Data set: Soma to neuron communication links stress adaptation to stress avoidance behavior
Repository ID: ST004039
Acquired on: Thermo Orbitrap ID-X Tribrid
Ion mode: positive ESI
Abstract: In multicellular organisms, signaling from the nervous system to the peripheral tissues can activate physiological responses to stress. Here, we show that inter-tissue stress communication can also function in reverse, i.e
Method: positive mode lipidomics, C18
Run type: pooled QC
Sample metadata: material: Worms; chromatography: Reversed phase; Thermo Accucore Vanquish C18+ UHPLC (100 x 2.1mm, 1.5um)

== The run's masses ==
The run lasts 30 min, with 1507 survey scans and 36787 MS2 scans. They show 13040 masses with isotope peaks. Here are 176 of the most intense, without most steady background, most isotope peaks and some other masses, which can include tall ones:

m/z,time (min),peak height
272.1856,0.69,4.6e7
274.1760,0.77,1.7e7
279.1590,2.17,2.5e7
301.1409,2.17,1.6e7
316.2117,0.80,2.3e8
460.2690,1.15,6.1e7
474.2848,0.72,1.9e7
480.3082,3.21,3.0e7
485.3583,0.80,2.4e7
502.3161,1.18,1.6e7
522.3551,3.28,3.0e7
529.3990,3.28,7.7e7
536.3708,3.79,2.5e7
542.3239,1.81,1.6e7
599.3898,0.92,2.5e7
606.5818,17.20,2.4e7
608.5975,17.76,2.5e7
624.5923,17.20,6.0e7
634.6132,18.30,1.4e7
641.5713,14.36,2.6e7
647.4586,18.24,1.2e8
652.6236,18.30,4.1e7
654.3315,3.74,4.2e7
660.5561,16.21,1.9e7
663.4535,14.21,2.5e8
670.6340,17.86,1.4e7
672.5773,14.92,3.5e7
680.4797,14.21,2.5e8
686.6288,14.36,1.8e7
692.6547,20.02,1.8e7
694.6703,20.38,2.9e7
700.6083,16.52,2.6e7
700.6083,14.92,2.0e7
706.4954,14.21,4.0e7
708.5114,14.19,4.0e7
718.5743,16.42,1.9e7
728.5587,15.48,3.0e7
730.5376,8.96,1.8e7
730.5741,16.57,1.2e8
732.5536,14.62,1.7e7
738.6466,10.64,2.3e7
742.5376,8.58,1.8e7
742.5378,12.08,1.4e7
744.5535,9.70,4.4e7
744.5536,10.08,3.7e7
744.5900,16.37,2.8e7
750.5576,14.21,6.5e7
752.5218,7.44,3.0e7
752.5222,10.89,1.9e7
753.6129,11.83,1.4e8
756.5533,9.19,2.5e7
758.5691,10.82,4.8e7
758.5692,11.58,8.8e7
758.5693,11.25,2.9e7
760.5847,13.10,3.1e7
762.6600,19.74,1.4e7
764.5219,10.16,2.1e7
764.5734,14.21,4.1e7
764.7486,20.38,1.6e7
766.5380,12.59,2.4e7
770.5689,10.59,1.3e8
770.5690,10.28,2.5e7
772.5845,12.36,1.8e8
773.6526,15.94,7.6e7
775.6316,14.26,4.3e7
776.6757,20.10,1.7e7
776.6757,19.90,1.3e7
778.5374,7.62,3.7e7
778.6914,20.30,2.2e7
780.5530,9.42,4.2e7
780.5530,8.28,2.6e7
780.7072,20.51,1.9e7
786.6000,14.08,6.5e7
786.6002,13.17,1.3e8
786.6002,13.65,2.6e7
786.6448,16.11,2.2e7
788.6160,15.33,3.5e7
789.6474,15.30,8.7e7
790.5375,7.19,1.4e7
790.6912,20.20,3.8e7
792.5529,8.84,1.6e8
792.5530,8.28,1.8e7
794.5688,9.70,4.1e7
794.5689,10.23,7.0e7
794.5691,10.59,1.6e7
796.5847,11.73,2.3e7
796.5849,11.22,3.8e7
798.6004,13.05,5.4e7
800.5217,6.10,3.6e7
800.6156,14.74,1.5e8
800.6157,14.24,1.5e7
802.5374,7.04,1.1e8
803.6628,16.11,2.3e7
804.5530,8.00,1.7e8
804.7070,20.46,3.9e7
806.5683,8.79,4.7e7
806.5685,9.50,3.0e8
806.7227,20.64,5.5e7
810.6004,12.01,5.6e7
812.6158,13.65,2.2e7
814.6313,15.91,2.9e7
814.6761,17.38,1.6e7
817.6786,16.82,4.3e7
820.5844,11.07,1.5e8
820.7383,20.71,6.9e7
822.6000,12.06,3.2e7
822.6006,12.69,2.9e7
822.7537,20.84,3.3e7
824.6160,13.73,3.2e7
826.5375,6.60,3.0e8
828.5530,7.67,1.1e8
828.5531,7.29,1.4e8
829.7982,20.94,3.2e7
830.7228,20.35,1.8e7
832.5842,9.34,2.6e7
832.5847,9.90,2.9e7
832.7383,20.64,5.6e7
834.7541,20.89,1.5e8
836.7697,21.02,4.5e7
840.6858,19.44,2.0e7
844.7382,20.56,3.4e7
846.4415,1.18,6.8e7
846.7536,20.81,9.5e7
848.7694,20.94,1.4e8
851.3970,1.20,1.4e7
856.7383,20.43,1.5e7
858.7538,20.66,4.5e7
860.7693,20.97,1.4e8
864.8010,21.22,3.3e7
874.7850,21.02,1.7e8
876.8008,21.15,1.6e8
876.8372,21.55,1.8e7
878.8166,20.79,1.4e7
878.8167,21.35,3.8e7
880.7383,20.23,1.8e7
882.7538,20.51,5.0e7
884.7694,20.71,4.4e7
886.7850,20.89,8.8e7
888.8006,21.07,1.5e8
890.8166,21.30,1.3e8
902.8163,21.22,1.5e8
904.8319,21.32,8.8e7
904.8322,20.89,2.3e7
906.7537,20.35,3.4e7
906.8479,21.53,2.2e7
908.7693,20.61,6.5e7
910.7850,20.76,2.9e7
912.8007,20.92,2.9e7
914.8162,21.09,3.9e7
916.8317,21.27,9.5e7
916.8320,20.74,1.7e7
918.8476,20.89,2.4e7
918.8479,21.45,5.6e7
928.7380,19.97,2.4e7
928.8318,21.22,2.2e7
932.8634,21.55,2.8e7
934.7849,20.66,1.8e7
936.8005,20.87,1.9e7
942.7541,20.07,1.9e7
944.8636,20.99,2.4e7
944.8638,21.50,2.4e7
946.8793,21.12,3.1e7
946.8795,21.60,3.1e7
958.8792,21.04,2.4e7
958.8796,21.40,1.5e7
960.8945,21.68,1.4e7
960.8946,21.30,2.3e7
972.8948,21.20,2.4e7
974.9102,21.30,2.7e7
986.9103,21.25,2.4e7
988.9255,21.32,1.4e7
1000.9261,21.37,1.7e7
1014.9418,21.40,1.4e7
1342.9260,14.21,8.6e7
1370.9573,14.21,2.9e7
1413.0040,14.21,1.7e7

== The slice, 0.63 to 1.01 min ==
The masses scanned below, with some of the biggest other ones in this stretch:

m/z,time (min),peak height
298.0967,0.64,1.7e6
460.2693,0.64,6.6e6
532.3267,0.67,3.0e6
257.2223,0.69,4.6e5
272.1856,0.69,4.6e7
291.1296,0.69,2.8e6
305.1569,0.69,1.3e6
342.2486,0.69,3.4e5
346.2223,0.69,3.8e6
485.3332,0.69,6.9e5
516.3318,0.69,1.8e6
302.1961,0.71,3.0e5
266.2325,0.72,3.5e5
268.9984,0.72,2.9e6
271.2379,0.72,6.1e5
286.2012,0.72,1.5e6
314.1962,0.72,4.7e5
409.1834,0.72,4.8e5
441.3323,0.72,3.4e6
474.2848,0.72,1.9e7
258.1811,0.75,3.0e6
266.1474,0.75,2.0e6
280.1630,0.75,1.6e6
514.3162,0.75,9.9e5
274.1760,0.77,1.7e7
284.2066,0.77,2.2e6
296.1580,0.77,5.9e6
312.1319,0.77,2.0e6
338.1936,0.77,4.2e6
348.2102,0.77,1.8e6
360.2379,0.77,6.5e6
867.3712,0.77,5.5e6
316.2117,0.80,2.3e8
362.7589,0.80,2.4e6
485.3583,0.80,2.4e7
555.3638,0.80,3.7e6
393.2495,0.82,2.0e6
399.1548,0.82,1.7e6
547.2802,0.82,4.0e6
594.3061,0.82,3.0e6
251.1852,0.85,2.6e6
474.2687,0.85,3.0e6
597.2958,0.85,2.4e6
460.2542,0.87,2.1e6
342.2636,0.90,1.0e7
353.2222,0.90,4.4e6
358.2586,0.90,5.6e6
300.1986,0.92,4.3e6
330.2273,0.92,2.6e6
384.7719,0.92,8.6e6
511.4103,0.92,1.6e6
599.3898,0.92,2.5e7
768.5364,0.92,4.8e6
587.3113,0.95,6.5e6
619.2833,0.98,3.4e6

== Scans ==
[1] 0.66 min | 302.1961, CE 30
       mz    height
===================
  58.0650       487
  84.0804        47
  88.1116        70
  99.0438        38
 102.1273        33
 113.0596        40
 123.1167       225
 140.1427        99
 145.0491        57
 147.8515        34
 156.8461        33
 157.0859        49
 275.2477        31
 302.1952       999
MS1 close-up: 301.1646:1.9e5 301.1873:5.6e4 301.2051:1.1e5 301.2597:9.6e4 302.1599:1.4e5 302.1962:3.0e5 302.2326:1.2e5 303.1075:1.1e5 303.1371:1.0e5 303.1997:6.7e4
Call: Likely formula C15H27NO5 ([M+H]+, ion C15H28NO5+). (p = 0.93). Class: Fatty Acyls.
Peaks:
  58.0650 C3H8N+
  84.0804 C5H10N+
  88.1116 C5H14N+
  99.0438 C5H7O2+
  102.1273 C6H16N+
  113.0596 C6H9O2+ (C9H19NO3 lost)
  123.1167 C9H15+ (C6H13NO5 lost)
  140.1427 C9H18N+ (C6H10O5 lost)
  145.0491 C6H9O4+ (C9H19NO lost)
  157.0859 C8H13O3+ (C7H15NO2 lost)
  302.1952 C15H28NO5+ (precursor)
Candidates for C15H27NO5 [M+H]+, with the chance of each:
  CC1(C)CC(OC(=O)CCC(=O)OCCO)CC(C)(C)N1, p=0.45
  CC1(C)CC(OCCOC(=O)CCC(=O)O)CC(C)(C)N1 (in silico), p=0.03
  something else, p=0.52

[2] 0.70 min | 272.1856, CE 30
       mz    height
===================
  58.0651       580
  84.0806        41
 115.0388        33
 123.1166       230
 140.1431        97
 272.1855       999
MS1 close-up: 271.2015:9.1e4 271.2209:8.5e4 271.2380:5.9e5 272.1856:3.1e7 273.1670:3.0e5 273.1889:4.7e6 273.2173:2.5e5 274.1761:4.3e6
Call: The ion is C14H26NO4+. (p = 1.00). Class: Fatty Acyls.
Peaks:
  58.0651 C3H8N+
  84.0806 C5H10N+ (C9H16O4 lost)
  115.0388 C5H7O3+ (C9H19NO lost)
  123.1166 C9H15+ (C5H11NO4 lost)
  140.1431 C9H18N+ (C5H8O4 lost)
  272.1855 C14H26NO4+ (precursor)

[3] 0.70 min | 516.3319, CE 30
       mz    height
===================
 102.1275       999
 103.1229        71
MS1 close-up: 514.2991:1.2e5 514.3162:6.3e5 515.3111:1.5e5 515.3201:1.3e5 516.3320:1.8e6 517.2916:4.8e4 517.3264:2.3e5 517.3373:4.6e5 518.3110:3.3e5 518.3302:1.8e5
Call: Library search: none. No formula scored well. Small ions: 103.1229 C5H15N2+, 102.1275 C6H16N+.

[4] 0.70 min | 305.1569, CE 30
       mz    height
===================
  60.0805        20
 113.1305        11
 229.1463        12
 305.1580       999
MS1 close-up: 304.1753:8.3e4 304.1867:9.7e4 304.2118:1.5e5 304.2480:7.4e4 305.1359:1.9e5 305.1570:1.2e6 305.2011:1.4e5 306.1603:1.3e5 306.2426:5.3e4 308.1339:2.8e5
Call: Ion formula probably C12H26NaO7+. Another ion of the same compound would help confirm this.

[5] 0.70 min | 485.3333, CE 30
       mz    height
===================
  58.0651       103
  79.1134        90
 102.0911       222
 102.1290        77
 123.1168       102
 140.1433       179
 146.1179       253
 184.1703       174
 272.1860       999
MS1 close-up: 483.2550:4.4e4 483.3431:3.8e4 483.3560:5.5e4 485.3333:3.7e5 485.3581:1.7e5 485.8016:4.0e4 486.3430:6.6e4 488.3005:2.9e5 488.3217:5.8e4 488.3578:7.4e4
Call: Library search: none. No formula scored well. Small ions: 140.1433 C9H18N+, 123.1168 C9H15+, 102.0911 C5H12NO+, 58.0651 C3H8N+.

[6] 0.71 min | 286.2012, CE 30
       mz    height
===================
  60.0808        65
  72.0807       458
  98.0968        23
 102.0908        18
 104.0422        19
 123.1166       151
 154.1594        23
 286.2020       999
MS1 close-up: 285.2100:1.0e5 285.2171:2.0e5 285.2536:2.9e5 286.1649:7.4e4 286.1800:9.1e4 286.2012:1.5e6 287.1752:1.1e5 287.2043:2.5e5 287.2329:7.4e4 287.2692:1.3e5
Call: The ion is C15H28NO4+. (p = 1.00). Class: Fatty Acyls.
Peaks:
  60.0808 C3H10N+
  72.0807 C4H10N+
  98.0968 C6H12N+ (C9H16O4 lost)
  102.0908 C5H12NO+ (C10H16O3 lost)
  123.1166 C9H15+ (C6H13NO4 lost)
  154.1594 C10H20N+ (C5H8O4 lost)
  286.2020 C15H28NO4+ (precursor)

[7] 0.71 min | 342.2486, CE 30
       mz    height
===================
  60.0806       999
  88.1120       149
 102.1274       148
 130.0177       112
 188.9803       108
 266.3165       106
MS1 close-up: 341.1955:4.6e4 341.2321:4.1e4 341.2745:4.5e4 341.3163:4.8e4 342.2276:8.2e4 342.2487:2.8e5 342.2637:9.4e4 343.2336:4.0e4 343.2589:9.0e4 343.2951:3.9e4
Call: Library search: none. No formula scored well. Small ions: 102.1274 C6H16N+, 88.1120 C5H14N+, 60.0806 C3H10N+.

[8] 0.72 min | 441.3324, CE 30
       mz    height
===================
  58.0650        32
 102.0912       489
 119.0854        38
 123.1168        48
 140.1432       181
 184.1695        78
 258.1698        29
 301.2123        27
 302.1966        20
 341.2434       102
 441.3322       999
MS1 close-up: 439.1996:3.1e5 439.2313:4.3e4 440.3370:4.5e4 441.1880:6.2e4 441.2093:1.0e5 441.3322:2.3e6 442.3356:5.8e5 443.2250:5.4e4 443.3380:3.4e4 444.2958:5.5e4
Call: The ion is C24H45N2O5+. (p = 0.99). Class: Piperidines.
Peaks:
  58.0650 C3H8N+
  102.0912 C5H12NO+
  119.0854 C9H11+
  123.1168 C9H15+
  140.1432 C9H18N+
  184.1695 C11H22NO+
  258.1698 C13H24NO4+ (C11H21NO lost)
  301.2123 C15H29N2O4+ (C9H16O lost)
  302.1966 C15H28NO5+ (C9H17N lost)
  341.2434 C18H33N2O4+ (C6H12O lost)
  441.3322 C24H45N2O5+ (precursor)

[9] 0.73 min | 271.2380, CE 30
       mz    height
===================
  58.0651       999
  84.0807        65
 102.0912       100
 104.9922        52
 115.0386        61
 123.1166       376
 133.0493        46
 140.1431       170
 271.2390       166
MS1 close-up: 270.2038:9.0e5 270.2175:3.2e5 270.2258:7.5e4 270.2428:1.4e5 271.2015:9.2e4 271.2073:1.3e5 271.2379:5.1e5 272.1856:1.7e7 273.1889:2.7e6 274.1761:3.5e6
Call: Likely formula C15H30N2O2 ([M+H]+, ion C15H31N2O2+). (p = 0.89).
Peaks:
  58.0651 C3H8N+
  84.0807 C5H10N+ (C10H21NO2 lost)
  102.0912 C5H12NO+ (C10H19NO lost)
  123.1166 C9H15+ (C6H16N2O2 lost)
  140.1431 C9H18N+ (C6H13NO2 lost)
  271.2390 C15H31N2O2+ (precursor)

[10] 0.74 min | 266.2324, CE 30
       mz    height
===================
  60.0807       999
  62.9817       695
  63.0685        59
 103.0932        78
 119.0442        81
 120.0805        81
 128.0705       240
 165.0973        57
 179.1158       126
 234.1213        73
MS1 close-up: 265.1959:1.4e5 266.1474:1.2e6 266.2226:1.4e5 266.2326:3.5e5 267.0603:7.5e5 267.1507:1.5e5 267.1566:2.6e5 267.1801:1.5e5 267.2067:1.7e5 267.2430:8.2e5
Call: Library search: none. No formula scored well. Small ions: 60.0807 C3H10N+. The spectrum may be mixed.

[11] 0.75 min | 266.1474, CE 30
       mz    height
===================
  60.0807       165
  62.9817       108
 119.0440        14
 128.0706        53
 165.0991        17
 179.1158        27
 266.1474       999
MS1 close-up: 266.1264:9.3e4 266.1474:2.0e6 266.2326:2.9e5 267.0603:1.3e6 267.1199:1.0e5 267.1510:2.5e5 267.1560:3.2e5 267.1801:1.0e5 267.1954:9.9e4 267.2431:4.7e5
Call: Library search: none. No formula scored well. Small ions: 128.0706 C6H10NO2+, 60.0807 C3H10N+.

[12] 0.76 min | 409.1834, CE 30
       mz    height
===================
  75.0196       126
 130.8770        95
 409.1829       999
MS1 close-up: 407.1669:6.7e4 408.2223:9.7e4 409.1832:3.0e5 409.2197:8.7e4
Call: Ion formula probably C16H34KO9+. Another ion of the same compound would help confirm this.

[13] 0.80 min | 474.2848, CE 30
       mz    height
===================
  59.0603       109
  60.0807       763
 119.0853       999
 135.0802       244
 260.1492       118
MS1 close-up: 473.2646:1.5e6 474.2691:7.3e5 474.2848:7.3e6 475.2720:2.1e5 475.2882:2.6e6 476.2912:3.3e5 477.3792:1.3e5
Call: Ion formula probably C27H40NO6+. (p = 0.69).
Peaks:
  60.0807 C3H10N+
  119.0853 C9H11+
  135.0802 C9H11O+
  260.1492 C12H22NO5+

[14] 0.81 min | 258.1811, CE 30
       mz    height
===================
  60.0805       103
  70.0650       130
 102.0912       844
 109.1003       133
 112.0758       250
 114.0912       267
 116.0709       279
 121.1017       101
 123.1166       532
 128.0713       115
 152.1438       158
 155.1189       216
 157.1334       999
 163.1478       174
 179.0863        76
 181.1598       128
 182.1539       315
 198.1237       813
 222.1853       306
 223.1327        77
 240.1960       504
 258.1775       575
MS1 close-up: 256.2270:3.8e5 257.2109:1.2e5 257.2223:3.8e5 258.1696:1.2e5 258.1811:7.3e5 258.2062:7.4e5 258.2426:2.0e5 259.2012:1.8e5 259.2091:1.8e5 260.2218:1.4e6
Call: Ion formula probably C12H24N3O3+. This scan alone may not settle the call. (p = 0.75) The spectrum may be mixed.
Peaks:
  60.0805 C3H10N+ (C9H14N2O3 lost)
  70.0650 C4H8N+ (C8H16N2O3 lost)
  102.0912 C5H12NO+ (C7H12N2O2 lost)
  109.1003 C8H13+ (C4H11N3O3 lost)
  112.0758 C6H10NO+ (C6H14N2O2 lost)
  114.0912 C6H12NO+ (C6H12N2O2 lost)
  116.0709 C5H10NO2+ (C7H14N2O lost)
  121.1017 C9H13+ (C3H11N3O3 lost)
  123.1166 C9H15+ (C3H9N3O3 lost)
  128.0713 C6H10NO2+ (C6H14N2O lost)
  152.1438 C10H18N+ (C2H6N2O3 lost)
  157.1334 C8H17N2O+ (C4H7NO2 lost)
  182.1539 C11H20NO+ (CH4N2O2 lost)
  198.1237 C9H16N3O2+ (C3H8O lost)

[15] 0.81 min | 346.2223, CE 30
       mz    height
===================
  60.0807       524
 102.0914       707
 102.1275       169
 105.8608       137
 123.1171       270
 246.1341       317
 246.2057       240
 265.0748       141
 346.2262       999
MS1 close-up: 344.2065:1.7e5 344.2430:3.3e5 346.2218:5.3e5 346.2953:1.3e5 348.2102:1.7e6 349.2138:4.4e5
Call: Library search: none. No formula scored well. Small ions: 102.1275 C6H16N+, 102.0914 C5H12NO+, 60.0807 C3H10N+.

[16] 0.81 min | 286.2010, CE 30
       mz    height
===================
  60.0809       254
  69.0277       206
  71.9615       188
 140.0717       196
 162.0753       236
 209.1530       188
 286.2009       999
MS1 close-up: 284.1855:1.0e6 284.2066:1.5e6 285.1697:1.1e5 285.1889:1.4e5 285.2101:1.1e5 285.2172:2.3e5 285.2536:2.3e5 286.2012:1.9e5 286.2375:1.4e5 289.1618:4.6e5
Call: The ion is C15H28NO4+. This scan alone may not settle the call. (p = 0.96).
Peaks:
  60.0809 C3H10N+
  162.0753 C6H12NO4+ (C9H16 lost)
  209.1530 C13H21O2+ (C2H7NO2 lost)
  286.2009 C15H28NO4+ (precursor)

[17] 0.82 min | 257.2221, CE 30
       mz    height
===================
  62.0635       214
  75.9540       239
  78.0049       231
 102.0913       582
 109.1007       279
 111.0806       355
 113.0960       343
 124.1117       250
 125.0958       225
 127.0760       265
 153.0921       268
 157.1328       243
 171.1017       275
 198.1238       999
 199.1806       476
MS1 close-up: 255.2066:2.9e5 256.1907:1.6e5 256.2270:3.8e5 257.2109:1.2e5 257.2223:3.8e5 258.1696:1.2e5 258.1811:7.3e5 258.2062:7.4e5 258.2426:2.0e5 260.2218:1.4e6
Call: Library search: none. No formula scored well. Small ions: 157.1328 C8H17N2O+, 125.0958 C8H13O+, 124.1117 C8H14N+, 113.0960 C7H13O+, 111.0806 C7H11O+, 109.1007 C8H13+, 102.0913 C5H12NO+.

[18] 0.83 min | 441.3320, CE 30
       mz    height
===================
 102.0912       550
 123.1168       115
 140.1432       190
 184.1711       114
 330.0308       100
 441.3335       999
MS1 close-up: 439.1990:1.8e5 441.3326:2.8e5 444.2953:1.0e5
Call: Likely formula C24H44N2O5 ([M+H]+, ion C24H45N2O5+). (p = 0.92). Class: Piperidines. This scan alone may not settle the call.
Peaks:
  102.0912 C5H12NO+
  123.1168 C9H15+
  140.1432 C9H18N+
  441.3335 C24H45N2O5+ (precursor)
Candidates for C24H44N2O5 [M+H]+, with the chance of each:
  CC1(C)CC(OC(=O)CCC(=O)OC2CC(C)(C)N(CCO)C(C)(C)C2)CC(C)(C)N1 (in silico), p=0.11
  something else, p=0.89

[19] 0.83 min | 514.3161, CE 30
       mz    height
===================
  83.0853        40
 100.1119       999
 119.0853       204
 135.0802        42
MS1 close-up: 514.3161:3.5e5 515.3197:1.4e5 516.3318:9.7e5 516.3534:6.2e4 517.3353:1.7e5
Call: Ion formula probably C30H44NO6+. (p = 0.81).
Peaks:
  83.0853 C6H11+
  100.1119 C6H14N+
  119.0853 C9H11+
  135.0802 C9H11O+

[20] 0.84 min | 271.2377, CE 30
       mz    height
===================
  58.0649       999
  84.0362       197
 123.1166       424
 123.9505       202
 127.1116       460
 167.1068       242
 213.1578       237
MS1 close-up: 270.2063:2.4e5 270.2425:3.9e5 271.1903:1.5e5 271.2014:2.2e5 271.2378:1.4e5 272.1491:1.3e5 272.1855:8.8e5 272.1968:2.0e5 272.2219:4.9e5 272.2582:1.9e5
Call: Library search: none. Ranked ion formulas (unconfirmed): C15H31N2O2+ 0.35. Small ions: 127.1116 C8H15O+, 123.1166 C9H15+, 58.0649 C3H8N+. The spectrum may be mixed.

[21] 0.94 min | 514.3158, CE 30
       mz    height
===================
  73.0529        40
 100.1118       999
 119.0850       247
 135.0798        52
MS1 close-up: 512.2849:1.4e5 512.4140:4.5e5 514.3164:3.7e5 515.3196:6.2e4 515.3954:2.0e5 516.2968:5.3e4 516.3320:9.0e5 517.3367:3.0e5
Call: Ion formula probably C30H44NO6+. This scan alone may not settle the call. (p = 0.71).
Peaks:
  100.1118 C6H14N+
  119.0850 C9H11+
  135.0798 C9H11O+

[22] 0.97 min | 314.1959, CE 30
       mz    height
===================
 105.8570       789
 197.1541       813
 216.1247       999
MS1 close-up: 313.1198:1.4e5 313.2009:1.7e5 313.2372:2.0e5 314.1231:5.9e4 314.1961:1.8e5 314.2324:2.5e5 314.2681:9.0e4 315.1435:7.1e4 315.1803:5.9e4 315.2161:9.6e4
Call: Ion formula probably C16H28NO5+. This scan alone may not settle the call. The spectrum may be mixed.

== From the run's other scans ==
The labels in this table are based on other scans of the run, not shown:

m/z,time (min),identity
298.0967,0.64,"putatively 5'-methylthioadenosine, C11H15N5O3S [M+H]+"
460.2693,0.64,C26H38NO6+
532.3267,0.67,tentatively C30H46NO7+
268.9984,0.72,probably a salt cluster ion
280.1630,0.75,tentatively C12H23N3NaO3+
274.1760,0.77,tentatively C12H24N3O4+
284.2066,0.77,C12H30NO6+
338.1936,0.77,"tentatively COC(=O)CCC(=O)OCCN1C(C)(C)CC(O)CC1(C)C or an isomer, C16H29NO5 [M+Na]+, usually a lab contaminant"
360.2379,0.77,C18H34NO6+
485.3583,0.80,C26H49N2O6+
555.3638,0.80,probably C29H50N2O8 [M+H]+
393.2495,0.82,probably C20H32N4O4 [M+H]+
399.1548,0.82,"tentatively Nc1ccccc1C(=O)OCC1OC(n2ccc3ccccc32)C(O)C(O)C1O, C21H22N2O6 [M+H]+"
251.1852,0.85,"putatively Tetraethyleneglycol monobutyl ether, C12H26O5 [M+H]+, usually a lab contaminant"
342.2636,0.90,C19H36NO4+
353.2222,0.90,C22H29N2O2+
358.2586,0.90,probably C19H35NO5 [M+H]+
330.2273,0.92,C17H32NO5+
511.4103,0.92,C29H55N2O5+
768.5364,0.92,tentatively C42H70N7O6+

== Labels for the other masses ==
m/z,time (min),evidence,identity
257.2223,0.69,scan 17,not assigned
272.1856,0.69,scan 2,C14H26NO4+
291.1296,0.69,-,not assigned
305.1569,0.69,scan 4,tentatively C12H26NaO7+
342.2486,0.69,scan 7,not assigned
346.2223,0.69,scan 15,not assigned
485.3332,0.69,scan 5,not assigned
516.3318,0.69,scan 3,not assigned
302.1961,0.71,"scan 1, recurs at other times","probably C15H27NO5 [M+H]+ (perhaps background, or a peak's tail)"
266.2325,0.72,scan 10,not assigned
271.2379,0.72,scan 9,probably C15H30N2O2 [M+H]+
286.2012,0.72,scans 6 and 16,C15H28NO4+
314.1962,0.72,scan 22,tentatively C16H28NO5+ (the spectrum may be mixed)
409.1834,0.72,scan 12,tentatively C16H34KO9+
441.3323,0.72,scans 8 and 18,probably C24H44N2O5 [M+H]+
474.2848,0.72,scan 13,tentatively C27H40NO6+
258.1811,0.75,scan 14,tentatively C12H24N3O3+ (the spectrum may be mixed)
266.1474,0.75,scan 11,not assigned
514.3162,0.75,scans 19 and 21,tentatively C30H44NO6+
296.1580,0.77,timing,probably [M+Na]+ of the molecule that gives 274.1760 (tentatively C12H23N3O4)
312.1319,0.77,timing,probably [M+K]+ of the molecule that gives 274.1760 (tentatively C12H23N3O4)
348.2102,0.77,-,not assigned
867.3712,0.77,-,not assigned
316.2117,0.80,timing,"probably [M+H]+ of the molecule that gives 338.1936 (tentatively COC(=O)CCC(=O)OCCN1C(C)(C)CC(O)CC1(C)C or an isomer), usually a lab contaminant"
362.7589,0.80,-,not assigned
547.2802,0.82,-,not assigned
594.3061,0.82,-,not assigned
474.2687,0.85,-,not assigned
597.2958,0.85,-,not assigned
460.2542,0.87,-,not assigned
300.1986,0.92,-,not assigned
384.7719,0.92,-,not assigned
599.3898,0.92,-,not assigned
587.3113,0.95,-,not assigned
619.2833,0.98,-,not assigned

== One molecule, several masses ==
- At 0.77 min, 2 masses probably come from one molecule, tentatively COC(=O)CCC(=O)OCCN1C(C)(C)CC(O)CC1(C)C or an isomer (C16H29NO5), usually a lab contaminant: 338.1936 [M+Na]+ and 316.2117 [M+H]+.
- At 0.77 min, 3 masses probably come from one molecule, C12H23N3O4: 274.1760 [M+H]+, 296.1580 [M+Na]+ and 312.1319 [M+K]+.